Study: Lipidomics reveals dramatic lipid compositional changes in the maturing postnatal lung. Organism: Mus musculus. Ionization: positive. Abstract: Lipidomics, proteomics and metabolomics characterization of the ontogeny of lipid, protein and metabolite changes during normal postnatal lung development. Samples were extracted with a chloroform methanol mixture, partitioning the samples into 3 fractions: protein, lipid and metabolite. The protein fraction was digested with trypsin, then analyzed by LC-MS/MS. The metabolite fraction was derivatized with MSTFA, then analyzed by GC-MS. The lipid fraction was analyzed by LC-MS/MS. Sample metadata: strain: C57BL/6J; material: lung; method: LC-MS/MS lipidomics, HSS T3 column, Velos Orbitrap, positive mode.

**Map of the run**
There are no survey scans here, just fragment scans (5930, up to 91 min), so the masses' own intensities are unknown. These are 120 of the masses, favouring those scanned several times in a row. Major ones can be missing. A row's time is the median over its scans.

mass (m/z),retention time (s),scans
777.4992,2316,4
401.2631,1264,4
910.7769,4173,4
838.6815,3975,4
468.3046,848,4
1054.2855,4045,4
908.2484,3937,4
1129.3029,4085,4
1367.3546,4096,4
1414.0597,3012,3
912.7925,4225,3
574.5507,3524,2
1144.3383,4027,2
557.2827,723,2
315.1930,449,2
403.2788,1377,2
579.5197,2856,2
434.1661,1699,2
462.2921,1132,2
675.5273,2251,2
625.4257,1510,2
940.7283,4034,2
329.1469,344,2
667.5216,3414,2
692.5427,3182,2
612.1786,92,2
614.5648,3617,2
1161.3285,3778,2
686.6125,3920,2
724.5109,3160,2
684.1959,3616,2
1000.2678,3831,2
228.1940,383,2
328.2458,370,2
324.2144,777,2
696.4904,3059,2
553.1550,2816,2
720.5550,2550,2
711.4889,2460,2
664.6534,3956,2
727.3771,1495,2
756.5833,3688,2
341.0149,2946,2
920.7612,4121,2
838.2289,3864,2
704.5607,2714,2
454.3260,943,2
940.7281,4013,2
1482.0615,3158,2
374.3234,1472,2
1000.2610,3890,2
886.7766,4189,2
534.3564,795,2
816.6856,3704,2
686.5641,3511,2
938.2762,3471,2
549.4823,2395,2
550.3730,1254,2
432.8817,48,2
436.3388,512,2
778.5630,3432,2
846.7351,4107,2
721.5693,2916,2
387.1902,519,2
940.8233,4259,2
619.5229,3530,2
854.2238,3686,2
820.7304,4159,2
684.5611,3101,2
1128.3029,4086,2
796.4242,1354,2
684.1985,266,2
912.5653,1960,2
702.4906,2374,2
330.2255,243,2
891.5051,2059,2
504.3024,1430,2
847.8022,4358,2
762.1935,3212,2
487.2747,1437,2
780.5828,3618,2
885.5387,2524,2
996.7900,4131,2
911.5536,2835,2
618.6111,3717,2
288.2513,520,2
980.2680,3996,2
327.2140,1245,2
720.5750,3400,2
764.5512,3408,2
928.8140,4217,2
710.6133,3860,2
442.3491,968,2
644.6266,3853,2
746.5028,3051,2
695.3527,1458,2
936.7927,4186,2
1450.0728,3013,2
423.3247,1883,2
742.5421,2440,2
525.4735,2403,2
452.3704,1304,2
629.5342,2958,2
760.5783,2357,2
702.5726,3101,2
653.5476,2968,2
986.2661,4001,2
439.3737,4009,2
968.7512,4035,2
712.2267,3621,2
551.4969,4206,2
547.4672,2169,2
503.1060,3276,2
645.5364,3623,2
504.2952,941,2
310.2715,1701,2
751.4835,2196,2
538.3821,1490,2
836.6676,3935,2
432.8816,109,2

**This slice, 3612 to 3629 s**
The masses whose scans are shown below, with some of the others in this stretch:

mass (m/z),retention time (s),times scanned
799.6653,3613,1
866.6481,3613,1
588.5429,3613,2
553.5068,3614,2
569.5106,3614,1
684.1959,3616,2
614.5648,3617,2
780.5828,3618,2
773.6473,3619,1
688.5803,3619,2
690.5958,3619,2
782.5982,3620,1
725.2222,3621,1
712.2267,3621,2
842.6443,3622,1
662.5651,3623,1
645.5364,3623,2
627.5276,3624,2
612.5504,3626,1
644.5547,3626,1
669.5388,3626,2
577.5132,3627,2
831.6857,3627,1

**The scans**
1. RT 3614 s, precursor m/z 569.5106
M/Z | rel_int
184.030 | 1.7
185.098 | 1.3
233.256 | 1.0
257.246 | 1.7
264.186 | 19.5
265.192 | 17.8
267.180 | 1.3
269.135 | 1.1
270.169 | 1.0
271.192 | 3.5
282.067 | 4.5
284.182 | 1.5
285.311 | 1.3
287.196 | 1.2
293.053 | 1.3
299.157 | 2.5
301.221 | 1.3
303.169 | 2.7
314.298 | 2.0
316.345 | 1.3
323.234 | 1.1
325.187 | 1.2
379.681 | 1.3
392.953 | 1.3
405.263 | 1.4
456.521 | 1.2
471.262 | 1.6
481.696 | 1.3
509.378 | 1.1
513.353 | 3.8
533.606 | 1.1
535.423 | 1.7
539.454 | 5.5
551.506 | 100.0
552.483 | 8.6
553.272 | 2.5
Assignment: Tentative composition C35H69O5+. A better scan would help confirm this.

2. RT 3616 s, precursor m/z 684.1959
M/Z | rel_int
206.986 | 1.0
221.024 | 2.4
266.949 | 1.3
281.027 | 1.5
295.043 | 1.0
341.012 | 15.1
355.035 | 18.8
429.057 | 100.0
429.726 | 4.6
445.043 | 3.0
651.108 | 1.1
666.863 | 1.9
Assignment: Likely siloxane background ion. A better scan would help confirm this.

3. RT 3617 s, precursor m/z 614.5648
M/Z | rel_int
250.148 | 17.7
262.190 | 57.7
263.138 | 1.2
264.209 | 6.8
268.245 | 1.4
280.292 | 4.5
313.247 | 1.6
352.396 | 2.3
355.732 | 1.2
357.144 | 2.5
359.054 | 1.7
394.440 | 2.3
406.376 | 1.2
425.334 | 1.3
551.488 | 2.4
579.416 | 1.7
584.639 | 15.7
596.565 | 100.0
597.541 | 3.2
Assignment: Tentative composition C37H76NO5+. A better scan would help confirm this.

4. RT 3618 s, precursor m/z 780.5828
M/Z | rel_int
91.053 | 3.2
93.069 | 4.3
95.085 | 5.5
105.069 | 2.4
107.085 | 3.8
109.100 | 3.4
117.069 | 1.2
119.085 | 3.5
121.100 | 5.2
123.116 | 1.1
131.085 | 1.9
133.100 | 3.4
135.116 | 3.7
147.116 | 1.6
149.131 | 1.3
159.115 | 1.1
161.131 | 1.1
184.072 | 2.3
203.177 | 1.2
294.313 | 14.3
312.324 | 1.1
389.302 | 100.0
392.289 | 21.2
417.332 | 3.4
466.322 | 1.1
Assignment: The ion is C45H83NO7P+. Likely class: Glycerophospholipids.
Annotated peaks:
392.289 C20H43NO4P+
389.302 C25H41O3+
294.313 C20H40N+
121.100 C9H13+
95.085 C7H11+
93.069 C7H9+

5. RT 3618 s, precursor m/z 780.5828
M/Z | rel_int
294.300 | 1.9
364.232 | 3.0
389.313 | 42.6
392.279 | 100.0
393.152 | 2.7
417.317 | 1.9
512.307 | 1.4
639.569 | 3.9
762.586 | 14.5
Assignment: The ion is C45H83NO7P+. Likely class: Glycerophospholipids. A better scan would help confirm this.
Annotated peaks:
392.279 C23H38NO4+

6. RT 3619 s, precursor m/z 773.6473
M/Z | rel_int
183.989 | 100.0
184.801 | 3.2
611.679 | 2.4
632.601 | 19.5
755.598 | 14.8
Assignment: Tentative composition C44H90N2O6P+. A better scan would help confirm this.

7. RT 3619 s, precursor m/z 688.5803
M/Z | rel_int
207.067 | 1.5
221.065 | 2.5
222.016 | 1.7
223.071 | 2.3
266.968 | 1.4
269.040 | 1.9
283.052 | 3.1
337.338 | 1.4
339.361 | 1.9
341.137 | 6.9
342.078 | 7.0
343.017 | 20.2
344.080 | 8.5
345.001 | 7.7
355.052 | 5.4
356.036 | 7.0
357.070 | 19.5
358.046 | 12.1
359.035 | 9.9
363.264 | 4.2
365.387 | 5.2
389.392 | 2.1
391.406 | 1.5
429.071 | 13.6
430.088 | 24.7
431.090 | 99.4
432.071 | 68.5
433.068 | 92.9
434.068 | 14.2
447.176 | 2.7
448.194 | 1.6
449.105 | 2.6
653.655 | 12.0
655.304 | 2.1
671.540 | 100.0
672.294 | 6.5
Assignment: Tentative composition C43H78NO5+. Some main peaks are unassigned, so the spectrum may be mixed.

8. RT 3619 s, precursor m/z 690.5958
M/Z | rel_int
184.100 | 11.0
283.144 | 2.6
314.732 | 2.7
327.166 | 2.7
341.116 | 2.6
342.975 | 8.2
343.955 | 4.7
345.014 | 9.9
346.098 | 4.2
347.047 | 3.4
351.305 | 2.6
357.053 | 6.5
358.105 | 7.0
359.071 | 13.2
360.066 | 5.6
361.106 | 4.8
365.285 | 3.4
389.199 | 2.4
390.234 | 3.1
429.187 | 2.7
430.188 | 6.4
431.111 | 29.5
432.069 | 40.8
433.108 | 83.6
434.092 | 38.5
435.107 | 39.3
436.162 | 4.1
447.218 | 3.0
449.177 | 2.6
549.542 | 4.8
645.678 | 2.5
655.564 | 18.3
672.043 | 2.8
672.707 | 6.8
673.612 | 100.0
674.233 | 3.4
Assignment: Tentative composition C43H80NO5+. Some main peaks are unassigned, so the spectrum may be mixed.

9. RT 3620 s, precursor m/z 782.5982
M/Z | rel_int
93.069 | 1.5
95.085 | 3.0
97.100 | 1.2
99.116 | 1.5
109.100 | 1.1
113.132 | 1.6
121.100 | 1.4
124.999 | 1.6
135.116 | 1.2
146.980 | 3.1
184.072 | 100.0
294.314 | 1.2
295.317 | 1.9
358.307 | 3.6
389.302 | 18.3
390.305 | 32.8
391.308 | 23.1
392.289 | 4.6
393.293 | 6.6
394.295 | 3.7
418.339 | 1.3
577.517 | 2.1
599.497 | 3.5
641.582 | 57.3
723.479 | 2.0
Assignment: The ion is C45H85NO7P+. Likely class: Glycerophospholipids. A better scan would help confirm this.
Annotated peaks:
641.582 C43H77O3+
392.289 C20H43NO4P+
389.302 C25H41O3+
184.072 C5H15NO4P+

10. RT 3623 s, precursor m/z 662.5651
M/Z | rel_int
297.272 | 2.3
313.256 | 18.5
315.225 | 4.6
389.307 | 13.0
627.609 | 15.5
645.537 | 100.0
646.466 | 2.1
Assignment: Likely inorganic or metal-containing ion.

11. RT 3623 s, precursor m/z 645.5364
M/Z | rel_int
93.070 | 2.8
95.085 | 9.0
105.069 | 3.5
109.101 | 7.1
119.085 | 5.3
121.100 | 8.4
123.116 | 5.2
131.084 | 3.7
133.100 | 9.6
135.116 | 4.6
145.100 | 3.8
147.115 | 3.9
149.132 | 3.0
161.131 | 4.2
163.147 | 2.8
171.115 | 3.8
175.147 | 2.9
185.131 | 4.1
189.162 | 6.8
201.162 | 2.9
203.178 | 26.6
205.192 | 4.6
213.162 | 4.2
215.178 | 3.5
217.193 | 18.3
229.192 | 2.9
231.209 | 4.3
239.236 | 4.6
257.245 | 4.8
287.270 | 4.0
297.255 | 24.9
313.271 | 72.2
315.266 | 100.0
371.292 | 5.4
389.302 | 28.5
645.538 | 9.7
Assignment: Ion C41H73O5+, likely [M+H]+ of C41H72O5; structure open. Likely class: Glycerolipids.
Annotated peaks:
645.538 C41H73O5+ (precursor)
389.302 C25H41O3+
371.292 C25H39O2+
315.266 C22H35O+
313.271 C19H37O3+
297.255 C22H33+
287.270 C21H35+
257.245 C16H33O2+
239.236 C16H31O+
231.209 C17H27+
217.193 C16H25+
213.162 C16H21+
203.178 C15H23+
189.162 C14H21+
185.131 C14H17+
161.131 C12H17+
135.116 C10H15+
133.100 C10H13+
123.116 C9H15+
121.100 C9H13+
119.085 C9H11+
109.101 C8H13+
95.085 C7H11+

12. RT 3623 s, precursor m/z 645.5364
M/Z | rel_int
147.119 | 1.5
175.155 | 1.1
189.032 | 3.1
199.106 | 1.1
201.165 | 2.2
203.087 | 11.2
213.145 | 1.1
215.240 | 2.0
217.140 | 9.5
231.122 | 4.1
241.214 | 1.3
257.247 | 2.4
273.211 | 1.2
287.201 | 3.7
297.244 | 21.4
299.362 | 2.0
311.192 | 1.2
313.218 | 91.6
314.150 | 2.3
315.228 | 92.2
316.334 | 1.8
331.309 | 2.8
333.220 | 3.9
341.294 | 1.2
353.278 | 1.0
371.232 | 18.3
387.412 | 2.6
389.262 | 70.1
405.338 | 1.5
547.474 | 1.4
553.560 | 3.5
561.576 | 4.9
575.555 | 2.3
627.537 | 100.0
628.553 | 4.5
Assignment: The ion is C41H73O5+. A better scan would help confirm this.

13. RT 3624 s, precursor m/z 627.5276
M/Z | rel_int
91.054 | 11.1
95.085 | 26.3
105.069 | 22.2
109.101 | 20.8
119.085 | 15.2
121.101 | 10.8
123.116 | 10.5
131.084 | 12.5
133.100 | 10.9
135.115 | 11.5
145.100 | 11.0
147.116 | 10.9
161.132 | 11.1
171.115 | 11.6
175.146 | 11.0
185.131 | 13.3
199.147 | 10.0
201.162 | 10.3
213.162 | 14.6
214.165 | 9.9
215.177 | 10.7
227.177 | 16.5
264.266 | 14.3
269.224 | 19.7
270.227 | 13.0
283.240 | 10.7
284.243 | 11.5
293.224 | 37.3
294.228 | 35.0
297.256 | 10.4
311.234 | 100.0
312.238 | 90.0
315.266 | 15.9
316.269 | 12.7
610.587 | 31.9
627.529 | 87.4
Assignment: Tentative composition C41H71O4+.
Annotated peaks:
627.529 C41H71O4+ (precursor)
315.266 C22H35O+
311.234 C22H31O+
297.256 C22H33+
293.224 C22H29+
283.240 C21H31+
269.224 C20H29+
227.177 C17H23+
215.177 C16H23+
213.162 C16H21+
201.162 C15H21+
199.147 C15H19+
185.131 C14H17+
175.146 C13H19+
171.115 C13H15+
161.132 C12H17+
147.116 C11H15+
145.100 C11H13+
135.115 C10H15+
133.100 C10H13+
131.084 C10H11+
123.116 C9H15+
121.101 C9H13+
119.085 C9H11+
109.101 C8H13+
105.069 C8H9+
95.085 C7H11+
91.054 C7H7+

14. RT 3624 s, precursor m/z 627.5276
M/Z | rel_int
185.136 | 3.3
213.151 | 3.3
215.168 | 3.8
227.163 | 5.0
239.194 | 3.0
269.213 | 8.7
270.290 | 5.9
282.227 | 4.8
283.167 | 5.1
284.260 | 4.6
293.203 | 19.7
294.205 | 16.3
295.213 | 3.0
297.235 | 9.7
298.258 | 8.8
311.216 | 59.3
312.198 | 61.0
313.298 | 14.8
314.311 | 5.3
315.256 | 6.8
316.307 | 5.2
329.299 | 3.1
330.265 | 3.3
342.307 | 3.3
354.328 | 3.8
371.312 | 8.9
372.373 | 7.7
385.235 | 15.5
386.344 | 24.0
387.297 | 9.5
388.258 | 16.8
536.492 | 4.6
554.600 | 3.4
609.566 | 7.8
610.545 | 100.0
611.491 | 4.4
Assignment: The ion is C41H71O4+. A better scan would help confirm this. Some main peaks are unassigned, so the spectrum may be mixed.

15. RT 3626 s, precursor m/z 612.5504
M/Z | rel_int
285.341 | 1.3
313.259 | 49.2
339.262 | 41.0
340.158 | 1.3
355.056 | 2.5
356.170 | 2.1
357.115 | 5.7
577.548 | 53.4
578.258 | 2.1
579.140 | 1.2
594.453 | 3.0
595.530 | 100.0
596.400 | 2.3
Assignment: Tentative composition C37H74NO5+. A better scan would help confirm this.

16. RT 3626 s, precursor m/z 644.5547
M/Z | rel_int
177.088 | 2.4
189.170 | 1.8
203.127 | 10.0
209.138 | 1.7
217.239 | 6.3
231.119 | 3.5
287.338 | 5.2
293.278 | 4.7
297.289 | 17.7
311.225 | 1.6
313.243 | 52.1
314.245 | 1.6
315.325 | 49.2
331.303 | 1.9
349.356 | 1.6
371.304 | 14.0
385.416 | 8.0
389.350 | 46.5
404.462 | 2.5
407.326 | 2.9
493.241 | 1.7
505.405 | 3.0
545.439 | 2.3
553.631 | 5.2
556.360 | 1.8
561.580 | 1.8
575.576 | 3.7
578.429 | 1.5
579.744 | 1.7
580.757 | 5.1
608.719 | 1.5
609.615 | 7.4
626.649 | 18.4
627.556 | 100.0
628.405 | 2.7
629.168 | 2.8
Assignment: Tentative composition C41H74NO4+.
Annotated peaks:
627.556 C41H73NO3+•
315.325 C20H43O2+
203.127 C10H19O4+

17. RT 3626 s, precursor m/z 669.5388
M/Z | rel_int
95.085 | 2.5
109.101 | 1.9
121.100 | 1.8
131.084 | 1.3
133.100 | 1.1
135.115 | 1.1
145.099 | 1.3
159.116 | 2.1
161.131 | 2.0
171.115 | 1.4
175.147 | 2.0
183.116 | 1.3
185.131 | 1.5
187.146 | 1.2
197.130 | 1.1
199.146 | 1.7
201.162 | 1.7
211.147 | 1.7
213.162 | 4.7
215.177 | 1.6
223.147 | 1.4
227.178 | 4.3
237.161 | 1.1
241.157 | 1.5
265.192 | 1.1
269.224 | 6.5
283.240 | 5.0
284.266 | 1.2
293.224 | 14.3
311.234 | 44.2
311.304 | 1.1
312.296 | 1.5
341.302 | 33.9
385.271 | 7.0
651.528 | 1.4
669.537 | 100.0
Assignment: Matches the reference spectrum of DG 18:0_22:6: C43H72O5, ion [M+H]+. Chain lengths come from the fragments; sn-positions and double-bond positions are open. (diacylglycerol).
Annotated peaks:
669.537 C43H73O5+ (precursor)
651.528 C43H71O4+
385.271 C25H37O3+
341.302 C21H41O3+
311.234 C22H31O+
293.224 C22H29+
283.240 C21H31+
269.224 C20H29+
241.157 C17H21O+
227.178 C17H23+
223.147 C17H19+
213.162 C16H21+
211.147 C16H19+
201.162 C15H21+
197.130 C15H17+
185.131 C14H17+
183.116 C14H15+
175.147 C13H19+
171.115 C13H15+
161.131 C12H17+
159.116 C12H15+
145.099 C11H13+
135.115 C10H15+
133.100 C10H13+
131.084 C10H11+
121.100 C9H13+
109.101 C8H13+
95.085 C7H11+

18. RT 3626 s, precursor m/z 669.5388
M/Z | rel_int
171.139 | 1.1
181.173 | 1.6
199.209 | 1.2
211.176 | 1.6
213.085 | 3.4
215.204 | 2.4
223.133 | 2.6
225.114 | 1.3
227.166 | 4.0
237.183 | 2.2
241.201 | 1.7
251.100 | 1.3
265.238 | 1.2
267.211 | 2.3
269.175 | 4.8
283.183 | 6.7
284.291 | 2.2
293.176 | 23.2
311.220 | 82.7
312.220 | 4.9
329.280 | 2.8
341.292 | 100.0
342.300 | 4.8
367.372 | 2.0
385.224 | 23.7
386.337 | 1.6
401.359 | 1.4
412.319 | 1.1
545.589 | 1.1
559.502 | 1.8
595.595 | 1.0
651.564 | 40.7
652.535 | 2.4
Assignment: The ion is C43H73O5+. A better scan would help confirm this. Some main peaks are unassigned, so the spectrum may be mixed.

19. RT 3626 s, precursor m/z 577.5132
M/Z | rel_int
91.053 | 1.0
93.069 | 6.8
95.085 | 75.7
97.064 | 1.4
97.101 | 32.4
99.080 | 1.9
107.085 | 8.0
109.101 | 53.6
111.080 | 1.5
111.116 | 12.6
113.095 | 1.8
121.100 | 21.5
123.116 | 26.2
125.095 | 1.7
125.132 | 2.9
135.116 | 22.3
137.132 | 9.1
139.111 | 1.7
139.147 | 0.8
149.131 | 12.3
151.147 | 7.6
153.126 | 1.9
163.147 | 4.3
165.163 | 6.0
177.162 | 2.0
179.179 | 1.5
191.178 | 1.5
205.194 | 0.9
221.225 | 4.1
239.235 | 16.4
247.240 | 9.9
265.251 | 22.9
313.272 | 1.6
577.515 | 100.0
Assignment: The ion is C37H69O4+. Likely class: Glycerolipids.
Annotated peaks:
577.515 C37H69O4+ (precursor)
265.251 C18H33O+
247.240 C18H31+
239.235 C16H31O+
221.225 C16H29+
165.163 C12H21+
163.147 C12H19+
151.147 C11H19+
149.131 C11H17+
137.132 C10H17+
135.116 C10H15+
123.116 C9H15+
121.100 C9H13+
111.116 C8H15+
109.101 C8H13+
107.085 C8H11+
97.101 C7H13+
95.085 C7H11+
93.069 C7H9+

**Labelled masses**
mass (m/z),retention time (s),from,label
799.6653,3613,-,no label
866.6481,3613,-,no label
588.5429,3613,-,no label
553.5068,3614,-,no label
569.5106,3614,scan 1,tentatively C35H69O5+
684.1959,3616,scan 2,probably a siloxane background ion
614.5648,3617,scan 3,tentatively C37H76NO5+
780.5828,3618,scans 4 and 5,C45H83NO7P+
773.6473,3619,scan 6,tentatively C44H90N2O6P+
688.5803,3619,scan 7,tentatively C43H78NO5+ (the spectrum may be mixed)
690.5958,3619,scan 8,tentatively C43H80NO5+ (the spectrum may be mixed)
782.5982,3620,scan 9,probably C45H85NO7P+
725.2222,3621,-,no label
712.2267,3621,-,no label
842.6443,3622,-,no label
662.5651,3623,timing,probably [M+NH4]+ of the molecule that gives 645.5364 (C41H72O5)
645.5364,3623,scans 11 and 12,probably C41H72O5 [M+H]+
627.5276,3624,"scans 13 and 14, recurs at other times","tentatively C41H71O4+ (perhaps background, or a peak's tail)"
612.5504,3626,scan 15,tentatively C37H74NO5+
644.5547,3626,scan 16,tentatively C41H74NO4+
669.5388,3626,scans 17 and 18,"putatively DG 18:0_22:6, C43H72O5 [M+H]+"
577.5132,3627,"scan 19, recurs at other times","C37H69O4+ (perhaps background, or a peak's tail)"
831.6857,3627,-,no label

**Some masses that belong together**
- At 3623 s, 2 masses probably come from one molecule, C41H72O5: 645.5364 [M+H]+ and 662.5651 [M+NH4]+.